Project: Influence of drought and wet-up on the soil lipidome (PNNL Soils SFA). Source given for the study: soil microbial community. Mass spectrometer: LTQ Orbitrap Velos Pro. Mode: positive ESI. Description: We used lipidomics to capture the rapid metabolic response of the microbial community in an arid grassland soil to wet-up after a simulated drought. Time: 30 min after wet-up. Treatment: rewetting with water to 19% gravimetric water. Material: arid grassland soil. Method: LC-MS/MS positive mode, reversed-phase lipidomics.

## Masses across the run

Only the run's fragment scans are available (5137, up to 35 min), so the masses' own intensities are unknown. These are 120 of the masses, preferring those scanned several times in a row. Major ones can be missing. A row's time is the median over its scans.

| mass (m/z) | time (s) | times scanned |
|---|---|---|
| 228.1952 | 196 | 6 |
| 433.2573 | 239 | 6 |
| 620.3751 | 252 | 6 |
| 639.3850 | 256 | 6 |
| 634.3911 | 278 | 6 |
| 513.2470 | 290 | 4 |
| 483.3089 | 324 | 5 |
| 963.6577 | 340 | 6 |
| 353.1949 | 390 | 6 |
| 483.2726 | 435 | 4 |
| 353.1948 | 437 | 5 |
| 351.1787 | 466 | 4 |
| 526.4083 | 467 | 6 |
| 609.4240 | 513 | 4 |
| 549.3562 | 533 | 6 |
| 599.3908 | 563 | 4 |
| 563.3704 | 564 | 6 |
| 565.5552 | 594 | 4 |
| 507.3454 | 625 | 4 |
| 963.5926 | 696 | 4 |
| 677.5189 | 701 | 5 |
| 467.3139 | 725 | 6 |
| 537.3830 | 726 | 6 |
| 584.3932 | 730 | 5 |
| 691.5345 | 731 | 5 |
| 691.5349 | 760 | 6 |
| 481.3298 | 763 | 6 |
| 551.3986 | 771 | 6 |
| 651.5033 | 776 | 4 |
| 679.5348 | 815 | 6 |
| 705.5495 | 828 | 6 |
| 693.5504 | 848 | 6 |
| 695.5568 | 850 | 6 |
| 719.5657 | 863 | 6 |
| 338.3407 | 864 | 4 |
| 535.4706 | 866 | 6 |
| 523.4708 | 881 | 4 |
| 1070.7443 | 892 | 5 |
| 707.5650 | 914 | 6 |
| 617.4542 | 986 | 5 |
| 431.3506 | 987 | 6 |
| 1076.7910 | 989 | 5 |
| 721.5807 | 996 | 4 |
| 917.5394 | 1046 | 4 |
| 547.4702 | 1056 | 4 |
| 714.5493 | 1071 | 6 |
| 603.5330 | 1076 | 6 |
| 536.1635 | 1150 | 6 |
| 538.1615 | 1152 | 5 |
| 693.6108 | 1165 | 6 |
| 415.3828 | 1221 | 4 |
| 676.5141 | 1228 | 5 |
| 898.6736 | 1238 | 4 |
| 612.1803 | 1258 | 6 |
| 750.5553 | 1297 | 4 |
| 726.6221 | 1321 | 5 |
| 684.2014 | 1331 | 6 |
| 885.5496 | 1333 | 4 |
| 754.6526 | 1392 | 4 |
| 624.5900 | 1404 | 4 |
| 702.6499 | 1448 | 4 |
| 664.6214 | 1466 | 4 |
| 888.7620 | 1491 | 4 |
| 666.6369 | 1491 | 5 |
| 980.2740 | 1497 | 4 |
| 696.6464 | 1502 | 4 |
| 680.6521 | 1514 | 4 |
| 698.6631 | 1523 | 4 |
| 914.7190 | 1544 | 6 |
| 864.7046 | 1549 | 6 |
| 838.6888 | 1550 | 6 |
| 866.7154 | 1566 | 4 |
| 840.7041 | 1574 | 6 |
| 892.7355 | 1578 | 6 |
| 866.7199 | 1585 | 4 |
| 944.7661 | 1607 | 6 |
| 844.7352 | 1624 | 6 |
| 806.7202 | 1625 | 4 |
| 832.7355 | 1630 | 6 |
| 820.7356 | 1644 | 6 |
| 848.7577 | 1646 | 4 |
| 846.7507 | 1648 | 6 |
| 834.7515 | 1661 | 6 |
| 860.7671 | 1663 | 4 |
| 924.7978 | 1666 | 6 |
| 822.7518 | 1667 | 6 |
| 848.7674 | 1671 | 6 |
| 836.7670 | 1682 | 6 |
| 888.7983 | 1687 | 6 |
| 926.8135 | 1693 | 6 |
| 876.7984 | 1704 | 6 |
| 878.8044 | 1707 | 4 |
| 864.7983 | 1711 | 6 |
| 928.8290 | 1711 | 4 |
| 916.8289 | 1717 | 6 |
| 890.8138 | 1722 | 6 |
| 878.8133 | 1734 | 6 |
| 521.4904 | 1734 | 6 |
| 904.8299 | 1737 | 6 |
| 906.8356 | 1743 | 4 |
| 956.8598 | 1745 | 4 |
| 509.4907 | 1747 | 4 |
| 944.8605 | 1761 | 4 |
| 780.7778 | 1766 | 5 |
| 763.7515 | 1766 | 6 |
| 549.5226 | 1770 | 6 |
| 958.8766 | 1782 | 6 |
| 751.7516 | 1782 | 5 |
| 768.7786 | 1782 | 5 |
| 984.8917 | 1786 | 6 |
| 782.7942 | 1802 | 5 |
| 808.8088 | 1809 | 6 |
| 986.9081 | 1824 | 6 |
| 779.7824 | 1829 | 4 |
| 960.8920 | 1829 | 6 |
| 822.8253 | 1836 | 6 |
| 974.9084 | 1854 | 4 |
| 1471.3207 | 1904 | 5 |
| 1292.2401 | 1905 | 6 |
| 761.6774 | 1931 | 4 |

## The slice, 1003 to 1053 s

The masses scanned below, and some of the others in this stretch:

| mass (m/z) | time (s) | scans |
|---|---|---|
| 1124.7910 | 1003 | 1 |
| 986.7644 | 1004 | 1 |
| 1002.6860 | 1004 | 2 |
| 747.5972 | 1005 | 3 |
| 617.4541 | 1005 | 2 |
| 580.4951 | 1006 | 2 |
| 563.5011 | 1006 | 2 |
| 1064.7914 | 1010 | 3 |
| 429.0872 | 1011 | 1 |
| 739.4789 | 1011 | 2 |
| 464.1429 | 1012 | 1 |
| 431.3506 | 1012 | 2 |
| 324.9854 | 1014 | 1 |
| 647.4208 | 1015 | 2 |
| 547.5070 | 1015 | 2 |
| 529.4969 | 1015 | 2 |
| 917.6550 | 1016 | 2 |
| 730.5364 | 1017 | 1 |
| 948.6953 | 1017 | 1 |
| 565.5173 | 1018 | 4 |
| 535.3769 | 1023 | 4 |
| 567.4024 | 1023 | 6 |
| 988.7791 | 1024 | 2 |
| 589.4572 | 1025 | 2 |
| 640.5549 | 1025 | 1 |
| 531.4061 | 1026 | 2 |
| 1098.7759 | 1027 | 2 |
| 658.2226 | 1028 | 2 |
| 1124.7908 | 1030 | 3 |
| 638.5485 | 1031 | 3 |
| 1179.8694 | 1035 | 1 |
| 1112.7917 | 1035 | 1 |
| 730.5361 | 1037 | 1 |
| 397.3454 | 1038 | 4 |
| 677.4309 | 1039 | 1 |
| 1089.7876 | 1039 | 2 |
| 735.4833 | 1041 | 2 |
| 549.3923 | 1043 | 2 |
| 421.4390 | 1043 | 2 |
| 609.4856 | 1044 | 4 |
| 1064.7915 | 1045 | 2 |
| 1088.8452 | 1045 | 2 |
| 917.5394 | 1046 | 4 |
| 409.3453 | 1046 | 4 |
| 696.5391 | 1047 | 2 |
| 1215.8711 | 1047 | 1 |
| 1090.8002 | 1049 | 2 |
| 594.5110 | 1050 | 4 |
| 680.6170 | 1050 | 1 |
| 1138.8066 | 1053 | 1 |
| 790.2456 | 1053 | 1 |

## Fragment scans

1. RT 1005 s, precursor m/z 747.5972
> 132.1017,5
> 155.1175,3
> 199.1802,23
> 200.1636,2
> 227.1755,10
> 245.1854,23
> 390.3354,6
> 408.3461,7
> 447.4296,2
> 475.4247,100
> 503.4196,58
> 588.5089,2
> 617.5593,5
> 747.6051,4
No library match. Tentative formulas, best first: C41H84N2O7P+, score 0.56; C43H79N4O6+, score 0.12. Top candidate: [M+H]+ of C41H83N2O7P. Under C41H84N2O7P+: assigned product ions: 503.4196 C29H60O4P+, 475.4247 C28H60O3P+, 408.3461 C25H46NO3+, 390.3354 C25H44NO2+, 245.1854 C12H25N2O3+, 227.1755 C12H23N2O2+, 199.1802 C11H23N2O+, 132.1017 C6H14NO2+.

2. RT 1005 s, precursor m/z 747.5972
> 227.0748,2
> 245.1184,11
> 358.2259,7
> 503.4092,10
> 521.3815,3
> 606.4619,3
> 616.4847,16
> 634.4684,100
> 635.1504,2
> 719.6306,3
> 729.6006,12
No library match. Tentative formulas, best first: C41H84N2O7P+, score 0.24.

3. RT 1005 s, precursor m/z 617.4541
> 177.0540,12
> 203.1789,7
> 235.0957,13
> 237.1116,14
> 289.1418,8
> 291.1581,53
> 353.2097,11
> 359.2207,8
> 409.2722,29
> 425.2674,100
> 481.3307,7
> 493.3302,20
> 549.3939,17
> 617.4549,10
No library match. Tentative formulas, best first: C41H61O4+, score 0.87. Top candidate: [M+H]+ of C41H60O4. Under C41H61O4+: fragments: 549.3939 C36H53O4+, 493.3302 C32H45O4+, 481.3307 C31H45O4+, 425.2674 C27H37O4+, 409.2722 C27H37O3+, 359.2207 C22H31O4+, 353.2097 C23H29O3+, 291.1581 C17H23O4+, 289.1418 C17H21O4+, 237.1116 C13H17O4+, 235.0957 C13H15O4+, 203.1789 C15H23+, 177.0540 C10H9O3+. Neutral losses: C5H8 to 549.3939.

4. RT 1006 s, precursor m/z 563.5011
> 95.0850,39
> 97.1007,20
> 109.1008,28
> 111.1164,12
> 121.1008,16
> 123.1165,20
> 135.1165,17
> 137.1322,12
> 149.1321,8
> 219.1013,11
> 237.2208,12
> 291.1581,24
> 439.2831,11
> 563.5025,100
Ion formula probably C36H67O4+.
Peak assignments: 95.0850 C7H11+ | 97.1007 C7H13+ | 109.1008 C8H13+ | 111.1164 C8H15+ | 121.1008 C9H13+ | 123.1165 C9H15+ | 135.1165 C10H15+ | 137.1322 C10H17+ | 149.1321 C11H17+ | 237.2208 C16H29O+ | 563.5025 C36H67O4+ (precursor)

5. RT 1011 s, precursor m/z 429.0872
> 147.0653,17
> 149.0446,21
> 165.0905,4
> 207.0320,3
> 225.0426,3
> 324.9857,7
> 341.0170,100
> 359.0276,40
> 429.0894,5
Reads as siloxane background ion. (p = 0.95)

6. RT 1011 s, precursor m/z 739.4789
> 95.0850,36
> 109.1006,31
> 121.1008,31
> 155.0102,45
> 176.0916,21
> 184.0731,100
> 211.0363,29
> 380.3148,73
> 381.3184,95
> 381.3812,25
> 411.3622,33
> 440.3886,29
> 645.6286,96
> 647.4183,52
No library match. Formula: undetermined. Fragments with one fitting formula: 121.1008 C9H13+, 109.1006 C8H13+, 95.0850 C7H11+.

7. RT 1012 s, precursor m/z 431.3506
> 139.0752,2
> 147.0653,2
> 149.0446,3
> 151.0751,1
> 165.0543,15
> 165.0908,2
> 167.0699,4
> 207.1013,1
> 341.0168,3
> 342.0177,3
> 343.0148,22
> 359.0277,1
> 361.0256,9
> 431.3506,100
Ion formula probably C28H47O3+. This spectrum alone may not be enough to confirm it.

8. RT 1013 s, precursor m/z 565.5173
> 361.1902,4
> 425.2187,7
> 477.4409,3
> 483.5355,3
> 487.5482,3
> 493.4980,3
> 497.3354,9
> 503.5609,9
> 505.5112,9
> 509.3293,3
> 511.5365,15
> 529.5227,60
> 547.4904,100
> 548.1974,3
Composition C36H69O4+; not identified further. This scan alone may not settle the call. Much of the strong signal is not assigned to this ion.

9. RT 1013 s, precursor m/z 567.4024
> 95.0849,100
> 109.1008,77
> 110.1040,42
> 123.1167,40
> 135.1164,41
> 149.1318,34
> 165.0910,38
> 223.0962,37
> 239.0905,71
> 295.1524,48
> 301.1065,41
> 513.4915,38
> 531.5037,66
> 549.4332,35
Ion C36H55O5+, likely [M+H]+ of C36H54O5; structure open. (p = 0.83). Likely class: Prenol lipids. This scan alone may not settle the call.
Peak assignments: 95.0849 C7H11+ | 109.1008 C8H13+ | 123.1167 C9H15+ | 135.1164 C10H15+ | 149.1318 C11H17+ | 165.0910 C10H13O2+ | 223.0962 C12H15O4+ | 239.0905 C12H15O5+ | 295.1524 C16H23O5+ | 301.1065 C17H17O5+

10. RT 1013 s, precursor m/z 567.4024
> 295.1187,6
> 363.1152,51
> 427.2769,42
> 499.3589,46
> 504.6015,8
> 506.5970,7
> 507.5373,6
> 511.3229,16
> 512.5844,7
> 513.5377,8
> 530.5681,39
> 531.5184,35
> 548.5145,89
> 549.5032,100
Composition C36H55O5+; not identified further. This scan alone may not settle the call. Much of the strong signal is not assigned to this ion.

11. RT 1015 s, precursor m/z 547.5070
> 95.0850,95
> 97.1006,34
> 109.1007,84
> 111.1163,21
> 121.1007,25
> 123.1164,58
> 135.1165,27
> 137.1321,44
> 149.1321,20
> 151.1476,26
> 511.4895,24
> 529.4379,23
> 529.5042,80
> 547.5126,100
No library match. Formula: undetermined. Fragments with one fitting formula: 151.1476 C11H19+, 149.1321 C11H17+, 137.1321 C10H17+, 135.1165 C10H15+, 123.1164 C9H15+, 121.1007 C9H13+, 111.1163 C8H15+, 109.1007 C8H13+, 97.1006 C7H13+, 95.0850 C7H11+.

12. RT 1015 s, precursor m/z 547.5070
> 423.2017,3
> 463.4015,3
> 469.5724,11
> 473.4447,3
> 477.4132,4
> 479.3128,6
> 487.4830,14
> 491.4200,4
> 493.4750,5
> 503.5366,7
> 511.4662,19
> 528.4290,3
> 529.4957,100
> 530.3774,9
Ion formula probably C36H67O3+. (p = 0.54).
Peak assignments: 493.4750 C36H61+ (loss of 3 H2O) | 529.4957 C36H65O2+ (loss of H2O)

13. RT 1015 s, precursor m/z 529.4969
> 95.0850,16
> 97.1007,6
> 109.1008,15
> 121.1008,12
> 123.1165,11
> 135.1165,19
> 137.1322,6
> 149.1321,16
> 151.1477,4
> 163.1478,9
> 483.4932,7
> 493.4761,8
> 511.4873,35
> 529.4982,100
Ion formula probably C36H65O2+. (p = 0.78).
Peak assignments: 95.0850 C7H11+ | 97.1007 C7H13+ | 109.1008 C8H13+ | 121.1008 C9H13+ | 123.1165 C9H15+ | 135.1165 C10H15+ | 137.1322 C10H17+ | 149.1321 C11H17+ | 151.1477 C11H19+ | 163.1478 C12H19+ | 483.4932 C35H63+ (loss of CH2O2) | 493.4761 C36H61+ (loss of 2 H2O) | 511.4873 C36H63O+ (loss of H2O) | 529.4982 C36H65O2+ (precursor)

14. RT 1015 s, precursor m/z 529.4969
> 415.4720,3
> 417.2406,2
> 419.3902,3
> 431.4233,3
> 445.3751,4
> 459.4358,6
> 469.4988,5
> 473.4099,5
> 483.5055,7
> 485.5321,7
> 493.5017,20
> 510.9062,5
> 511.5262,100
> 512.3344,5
Ion formula probably C36H65O2+. This scan alone may not settle the call. Much of the strong signal is not assigned to this ion.

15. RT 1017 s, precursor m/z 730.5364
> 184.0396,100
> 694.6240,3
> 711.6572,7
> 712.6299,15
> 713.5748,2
Ion formula probably C40H77NO8P+. (p = 0.72). Likely class: Glycerophospholipids.
Peak assignments: 184.0396 C11H6NO2+

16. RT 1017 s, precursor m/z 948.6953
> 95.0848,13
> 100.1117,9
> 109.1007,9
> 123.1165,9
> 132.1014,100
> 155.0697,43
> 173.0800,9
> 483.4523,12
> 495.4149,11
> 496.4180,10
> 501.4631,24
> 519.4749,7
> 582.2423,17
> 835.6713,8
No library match. Formula: undetermined. Fragments with one fitting formula: 155.0697 C8H11O3+, 132.1014 C6H14NO2+, 123.1165 C9H15+, 109.1007 C8H13+, 100.1117 C6H14N+, 95.0848 C7H11+.

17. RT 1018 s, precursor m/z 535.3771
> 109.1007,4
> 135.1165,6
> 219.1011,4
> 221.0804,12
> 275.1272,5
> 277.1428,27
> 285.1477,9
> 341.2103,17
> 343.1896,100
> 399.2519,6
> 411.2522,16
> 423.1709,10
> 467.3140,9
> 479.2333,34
Ion formula probably C35H51O4+. (p = 0.76). Likely class: Prenol lipids.
Peak assignments: 109.1007 C8H13+ | 135.1165 C10H15+ | 219.1011 C13H15O3+ | 221.0804 C12H13O4+ | 275.1272 C16H19O4+ | 277.1428 C16H21O4+ | 285.1477 C18H21O3+ | 341.2103 C22H29O3+ | 343.1896 C21H27O4+ | 399.2519 C25H35O4+ | 411.2522 C26H35O4+ | 467.3140 C30H43O4+ (loss of C5H8)

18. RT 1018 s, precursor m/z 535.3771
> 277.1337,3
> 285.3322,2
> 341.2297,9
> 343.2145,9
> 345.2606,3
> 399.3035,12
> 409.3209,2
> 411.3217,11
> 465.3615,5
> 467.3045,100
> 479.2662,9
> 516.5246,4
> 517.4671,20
Ion formula probably C35H51O4+. This scan alone may not settle the call. Much of the strong signal is not assigned to this ion.

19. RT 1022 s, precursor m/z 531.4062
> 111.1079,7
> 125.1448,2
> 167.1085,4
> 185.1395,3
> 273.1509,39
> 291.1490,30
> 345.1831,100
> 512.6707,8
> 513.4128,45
Ion formula probably C30H59O5S+. This scan alone may not settle the call. Much of the strong signal is not assigned to this ion.

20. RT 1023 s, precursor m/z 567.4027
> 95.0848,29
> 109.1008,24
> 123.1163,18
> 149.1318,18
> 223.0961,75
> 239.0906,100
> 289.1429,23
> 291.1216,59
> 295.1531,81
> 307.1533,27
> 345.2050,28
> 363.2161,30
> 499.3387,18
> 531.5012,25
Ion C36H55O5+, likely [M+H]+ of C36H54O5; structure open. (p = 0.92). Likely class: Prenol lipids.
Peak assignments: 95.0848 C7H11+ | 109.1008 C8H13+ | 123.1163 C9H15+ | 149.1318 C11H17+ | 223.0961 C12H15O4+ | 239.0906 C12H15O5+ | 289.1429 C17H21O4+ | 291.1216 C16H19O5+ | 295.1531 C16H23O5+ | 307.1533 C17H23O5+ | 345.2050 C21H29O4+ | 363.2161 C21H31O5+ | 499.3387 C31H47O5+ (loss of C5H8)

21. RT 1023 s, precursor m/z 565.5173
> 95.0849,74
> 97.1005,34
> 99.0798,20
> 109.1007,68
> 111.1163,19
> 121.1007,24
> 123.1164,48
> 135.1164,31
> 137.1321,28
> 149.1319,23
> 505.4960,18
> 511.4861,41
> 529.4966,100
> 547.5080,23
Composition C36H69O4+; not identified further. (p = 1.00). Likely class: Fatty Acyls.
Peak assignments: 95.0849 C7H11+ | 97.1005 C7H13+ | 99.0798 C6H11O+ | 109.1007 C8H13+ | 111.1163 C8H15+ | 121.1007 C9H13+ | 123.1164 C9H15+ | 135.1164 C10H15+ | 137.1321 C10H17+ | 149.1319 C11H17+ | 505.4960 C34H65O2+ (loss of C2H4O2) | 511.4861 C36H63O+ (loss of 3 H2O) | 529.4966 C36H65O2+ (loss of 2 H2O) | 547.5080 C36H67O3+ (loss of H2O)

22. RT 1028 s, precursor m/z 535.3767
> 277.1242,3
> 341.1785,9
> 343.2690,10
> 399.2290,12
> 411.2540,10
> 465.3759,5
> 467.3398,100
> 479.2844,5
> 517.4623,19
Ion formula probably C35H51O4+. This scan alone may not settle the call. Much of the strong signal is not assigned to this ion.

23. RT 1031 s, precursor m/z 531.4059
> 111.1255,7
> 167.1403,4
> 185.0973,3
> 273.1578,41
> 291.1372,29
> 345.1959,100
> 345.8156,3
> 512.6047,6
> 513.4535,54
Ion formula probably C30H59O5S+. This scan alone may not settle the call. Much of the strong signal is not assigned to this ion.

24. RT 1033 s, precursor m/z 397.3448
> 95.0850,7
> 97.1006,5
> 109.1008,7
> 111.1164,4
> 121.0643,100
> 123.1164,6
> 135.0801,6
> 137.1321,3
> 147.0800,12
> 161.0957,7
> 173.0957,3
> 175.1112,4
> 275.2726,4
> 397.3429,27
Ion formula probably C28H45O+. (p = 0.81).
Peak assignments: 95.0850 C7H11+ | 97.1006 C7H13+ | 109.1008 C8H13+ | 111.1164 C8H15+ | 121.0643 C8H9O+ | 123.1164 C9H15+ | 135.0801 C9H11O+ | 147.0800 C10H11O+ | 161.0957 C11H13O+ | 397.3429 C28H45O+ (precursor)

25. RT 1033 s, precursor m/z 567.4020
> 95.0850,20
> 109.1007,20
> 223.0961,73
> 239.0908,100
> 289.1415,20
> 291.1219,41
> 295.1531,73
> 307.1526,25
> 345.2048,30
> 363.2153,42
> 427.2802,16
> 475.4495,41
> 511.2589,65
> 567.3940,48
Ion C36H55O5+, likely [M+H]+ of C36H54O5; structure open. (p = 0.77).
Peak assignments: 95.0850 C7H11+ | 109.1007 C8H13+ | 223.0961 C12H15O4+ | 239.0908 C12H15O5+ | 289.1415 C17H21O4+ | 291.1219 C16H19O5+ | 295.1531 C16H23O5+ | 307.1526 C17H23O5+ | 345.2048 C21H29O4+ | 363.2153 C21H31O5+

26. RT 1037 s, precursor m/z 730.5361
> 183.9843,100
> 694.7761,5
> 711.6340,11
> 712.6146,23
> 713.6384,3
Ion formula probably C40H77NO8P+. This scan alone may not settle the call. Much of the strong signal is not assigned to this ion.

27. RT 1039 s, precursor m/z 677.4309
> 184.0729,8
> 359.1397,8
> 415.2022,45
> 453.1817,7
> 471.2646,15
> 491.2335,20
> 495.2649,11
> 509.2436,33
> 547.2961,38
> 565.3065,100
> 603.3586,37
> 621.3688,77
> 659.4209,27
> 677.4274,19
Ion formula probably C42H62O5P+. (p = 0.51).
Peak assignments: 359.1397 C20H24O4P+ | 415.2022 C24H32O4P+ | 453.1817 C26H30O5P+ | 471.2646 C28H40O4P+ | 491.2335 C30H36O4P+ | 495.2649 C30H40O4P+ | 509.2436 C30H38O5P+ | 547.2961 C34H44O4P+ | 565.3065 C34H46O5P+ | 603.3586 C38H52O4P+ (loss of C4H10O) | 621.3688 C38H54O5P+ (loss of C4H8) | 659.4209 C42H60O4P+ (loss of H2O) | 677.4274 C42H62O5P+ (precursor)

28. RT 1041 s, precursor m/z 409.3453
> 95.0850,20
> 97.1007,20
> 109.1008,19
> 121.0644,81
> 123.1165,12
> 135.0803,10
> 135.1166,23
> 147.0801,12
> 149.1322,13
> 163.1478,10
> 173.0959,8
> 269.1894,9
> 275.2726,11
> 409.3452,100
Composition C29H45O+; not identified further. (p = 0.98). Likely class: Steroids and steroid derivatives.
Peak assignments: 95.0850 C7H11+ | 97.1007 C7H13+ | 109.1008 C8H13+ | 121.0644 C8H9O+ | 123.1165 C9H15+ | 135.0803 C9H11O+ | 135.1166 C10H15+ | 147.0801 C10H11O+ | 149.1322 C11H17+ | 163.1478 C12H19+ | 173.0959 C12H13O+ | 269.1894 C19H25O+ | 275.2726 C20H35+ | 409.3452 C29H45O+ (precursor)

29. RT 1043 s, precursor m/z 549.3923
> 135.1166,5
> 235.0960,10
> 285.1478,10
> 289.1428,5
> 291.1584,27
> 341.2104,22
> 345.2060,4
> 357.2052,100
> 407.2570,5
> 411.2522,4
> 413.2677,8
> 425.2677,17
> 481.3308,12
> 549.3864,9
Ion formula probably C36H53O4+. (p = 0.79).
Peak assignments: 135.1166 C10H15+ | 235.0960 C13H15O4+ | 285.1478 C18H21O3+ | 289.1428 C17H21O4+ | 291.1584 C17H23O4+ | 341.2104 C22H29O3+ | 345.2060 C21H29O4+ | 357.2052 C22H29O4+ | 407.2570 C27H35O3+ | 411.2522 C26H35O4+ | 413.2677 C26H37O4+ | 425.2677 C27H37O4+ | 481.3308 C31H45O4+ (loss of C5H8) | 549.3864 C36H53O4+ (precursor)

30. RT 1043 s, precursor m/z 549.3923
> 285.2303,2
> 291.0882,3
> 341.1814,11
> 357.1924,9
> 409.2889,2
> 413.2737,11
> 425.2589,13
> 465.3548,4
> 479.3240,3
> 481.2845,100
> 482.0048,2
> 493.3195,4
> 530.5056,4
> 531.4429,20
Ion formula probably C36H53O4+. This scan alone may not settle the call. Much of the strong signal is not assigned to this ion.

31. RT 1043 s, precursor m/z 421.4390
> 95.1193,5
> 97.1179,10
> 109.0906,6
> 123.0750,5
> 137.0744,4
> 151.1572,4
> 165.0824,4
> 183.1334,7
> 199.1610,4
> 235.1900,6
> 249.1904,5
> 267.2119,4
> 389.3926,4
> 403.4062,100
Composition C29H57O+; not identified further. This scan alone may not settle the call. Much of the strong signal is not assigned to this ion.

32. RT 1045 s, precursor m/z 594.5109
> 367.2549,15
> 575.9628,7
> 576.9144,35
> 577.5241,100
Reads as inorganic or metal-containing ion. (p = 0.65)

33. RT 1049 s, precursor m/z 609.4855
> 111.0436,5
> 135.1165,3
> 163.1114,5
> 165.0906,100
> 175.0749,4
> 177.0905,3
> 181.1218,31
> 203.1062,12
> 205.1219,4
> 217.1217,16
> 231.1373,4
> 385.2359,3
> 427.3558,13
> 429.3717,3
Ion formula probably C40H65O4+. (p = 0.81).
Peak assignments: 111.0436 C6H7O2+ | 163.1114 C11H15O+ | 165.0906 C10H13O2+ | 175.0749 C11H11O2+ | 181.1218 C11H17O2+ | 203.1062 C13H15O2+ | 217.1217 C14H17O2+ | 427.3558 C29H47O2+

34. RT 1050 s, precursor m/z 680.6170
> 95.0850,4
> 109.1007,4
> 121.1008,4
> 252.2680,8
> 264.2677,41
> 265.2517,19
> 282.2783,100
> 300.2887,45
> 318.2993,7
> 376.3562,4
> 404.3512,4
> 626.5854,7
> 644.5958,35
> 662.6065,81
Likely the lipid Cer 42:2;O4 (C42H81NO5, [M+H]+). (p = 0.78).
Peak assignments: 95.0850 C7H11+ | 109.1007 C8H13+ | 252.2680 C17H34N+ | 264.2677 C18H34N+ | 265.2517 C18H33O+ | 282.2783 C18H36NO+ | 300.2887 C18H38NO2+ | 318.2993 C18H40NO3+ | 626.5854 C42H76NO2+ (loss of 3 H2O) | 644.5958 C42H78NO3+ (loss of 2 H2O) | 662.6065 C42H80NO4+ (loss of H2O)

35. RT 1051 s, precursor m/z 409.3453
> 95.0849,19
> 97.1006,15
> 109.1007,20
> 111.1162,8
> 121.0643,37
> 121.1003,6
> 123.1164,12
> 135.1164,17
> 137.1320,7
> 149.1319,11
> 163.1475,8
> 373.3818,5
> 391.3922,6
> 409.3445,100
Composition C29H45O+; not identified further. (p = 0.98). Likely class: Steroids and steroid derivatives.
Peak assignments: 95.0849 C7H11+ | 97.1006 C7H13+ | 109.1007 C8H13+ | 111.1162 C8H15+ | 121.0643 C8H9O+ | 121.1003 C9H13+ | 123.1164 C9H15+ | 135.1164 C10H15+ | 137.1320 C10H17+ | 149.1319 C11H17+ | 163.1475 C12H19+ | 409.3445 C29H45O+ (precursor)

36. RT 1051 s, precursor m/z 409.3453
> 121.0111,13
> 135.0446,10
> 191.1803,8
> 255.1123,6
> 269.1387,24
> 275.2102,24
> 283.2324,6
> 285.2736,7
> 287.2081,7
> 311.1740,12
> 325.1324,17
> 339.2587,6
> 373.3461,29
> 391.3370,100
Composition C29H45O+; not identified further. This scan alone may not settle the call.

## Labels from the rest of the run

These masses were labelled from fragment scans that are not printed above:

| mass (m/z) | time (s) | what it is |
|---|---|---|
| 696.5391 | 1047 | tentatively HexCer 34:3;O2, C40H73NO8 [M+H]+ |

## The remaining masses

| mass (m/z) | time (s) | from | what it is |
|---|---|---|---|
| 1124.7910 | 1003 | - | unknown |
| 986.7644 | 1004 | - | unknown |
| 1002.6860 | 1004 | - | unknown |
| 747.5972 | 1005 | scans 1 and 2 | unknown |
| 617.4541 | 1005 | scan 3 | unknown |
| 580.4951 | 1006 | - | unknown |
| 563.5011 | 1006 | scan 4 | tentatively C36H67O4+ |
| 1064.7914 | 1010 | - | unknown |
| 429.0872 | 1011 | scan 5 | probably a siloxane background ion |
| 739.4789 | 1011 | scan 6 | unknown |
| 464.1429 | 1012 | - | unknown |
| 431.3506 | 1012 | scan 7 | tentatively C28H47O3+ |
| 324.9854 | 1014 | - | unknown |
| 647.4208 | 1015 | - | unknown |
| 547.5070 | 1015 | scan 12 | tentatively C36H67O3+ |
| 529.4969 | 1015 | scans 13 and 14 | tentatively C36H65O2+ |
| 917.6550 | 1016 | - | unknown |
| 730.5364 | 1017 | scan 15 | tentatively C40H77NO8P+ |
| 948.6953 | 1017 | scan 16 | unknown |
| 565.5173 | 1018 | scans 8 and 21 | probably C36H69O4+ (the spectrum may be mixed) |
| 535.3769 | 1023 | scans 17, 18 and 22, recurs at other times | tentatively C35H51O4+ (perhaps background, or a peak's tail) |
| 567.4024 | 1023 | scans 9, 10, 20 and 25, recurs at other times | probably C36H54O5 [M+H]+ (perhaps background, or a peak's tail) |
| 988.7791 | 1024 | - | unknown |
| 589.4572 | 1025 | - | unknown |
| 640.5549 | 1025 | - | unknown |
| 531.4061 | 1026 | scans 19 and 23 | tentatively C30H59O5S+ (the spectrum may be mixed) |
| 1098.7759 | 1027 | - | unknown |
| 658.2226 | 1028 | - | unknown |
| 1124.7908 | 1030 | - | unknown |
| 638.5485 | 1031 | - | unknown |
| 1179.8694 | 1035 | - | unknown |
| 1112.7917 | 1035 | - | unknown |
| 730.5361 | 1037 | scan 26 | tentatively C40H77NO8P+ (the spectrum may be mixed) |
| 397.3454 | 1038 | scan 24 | tentatively C28H45O+ |
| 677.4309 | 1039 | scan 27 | tentatively C42H62O5P+ |
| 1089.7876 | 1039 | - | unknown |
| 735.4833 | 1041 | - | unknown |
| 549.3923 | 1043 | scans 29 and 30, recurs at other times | tentatively C36H53O4+ (perhaps background, or a peak's tail) |
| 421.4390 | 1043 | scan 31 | probably C29H57O+ (the spectrum may be mixed) |
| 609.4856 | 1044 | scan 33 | tentatively C40H65O4+ |
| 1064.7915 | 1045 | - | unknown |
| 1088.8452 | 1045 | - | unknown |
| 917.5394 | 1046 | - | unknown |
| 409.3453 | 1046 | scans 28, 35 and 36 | C29H45O+ |
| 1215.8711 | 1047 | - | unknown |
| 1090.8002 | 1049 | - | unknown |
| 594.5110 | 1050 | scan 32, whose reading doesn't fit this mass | unknown |
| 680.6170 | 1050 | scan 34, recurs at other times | likely Cer 42:2;O4, C42H81NO5 [M+H]+ (perhaps background, or a peak's tail) |
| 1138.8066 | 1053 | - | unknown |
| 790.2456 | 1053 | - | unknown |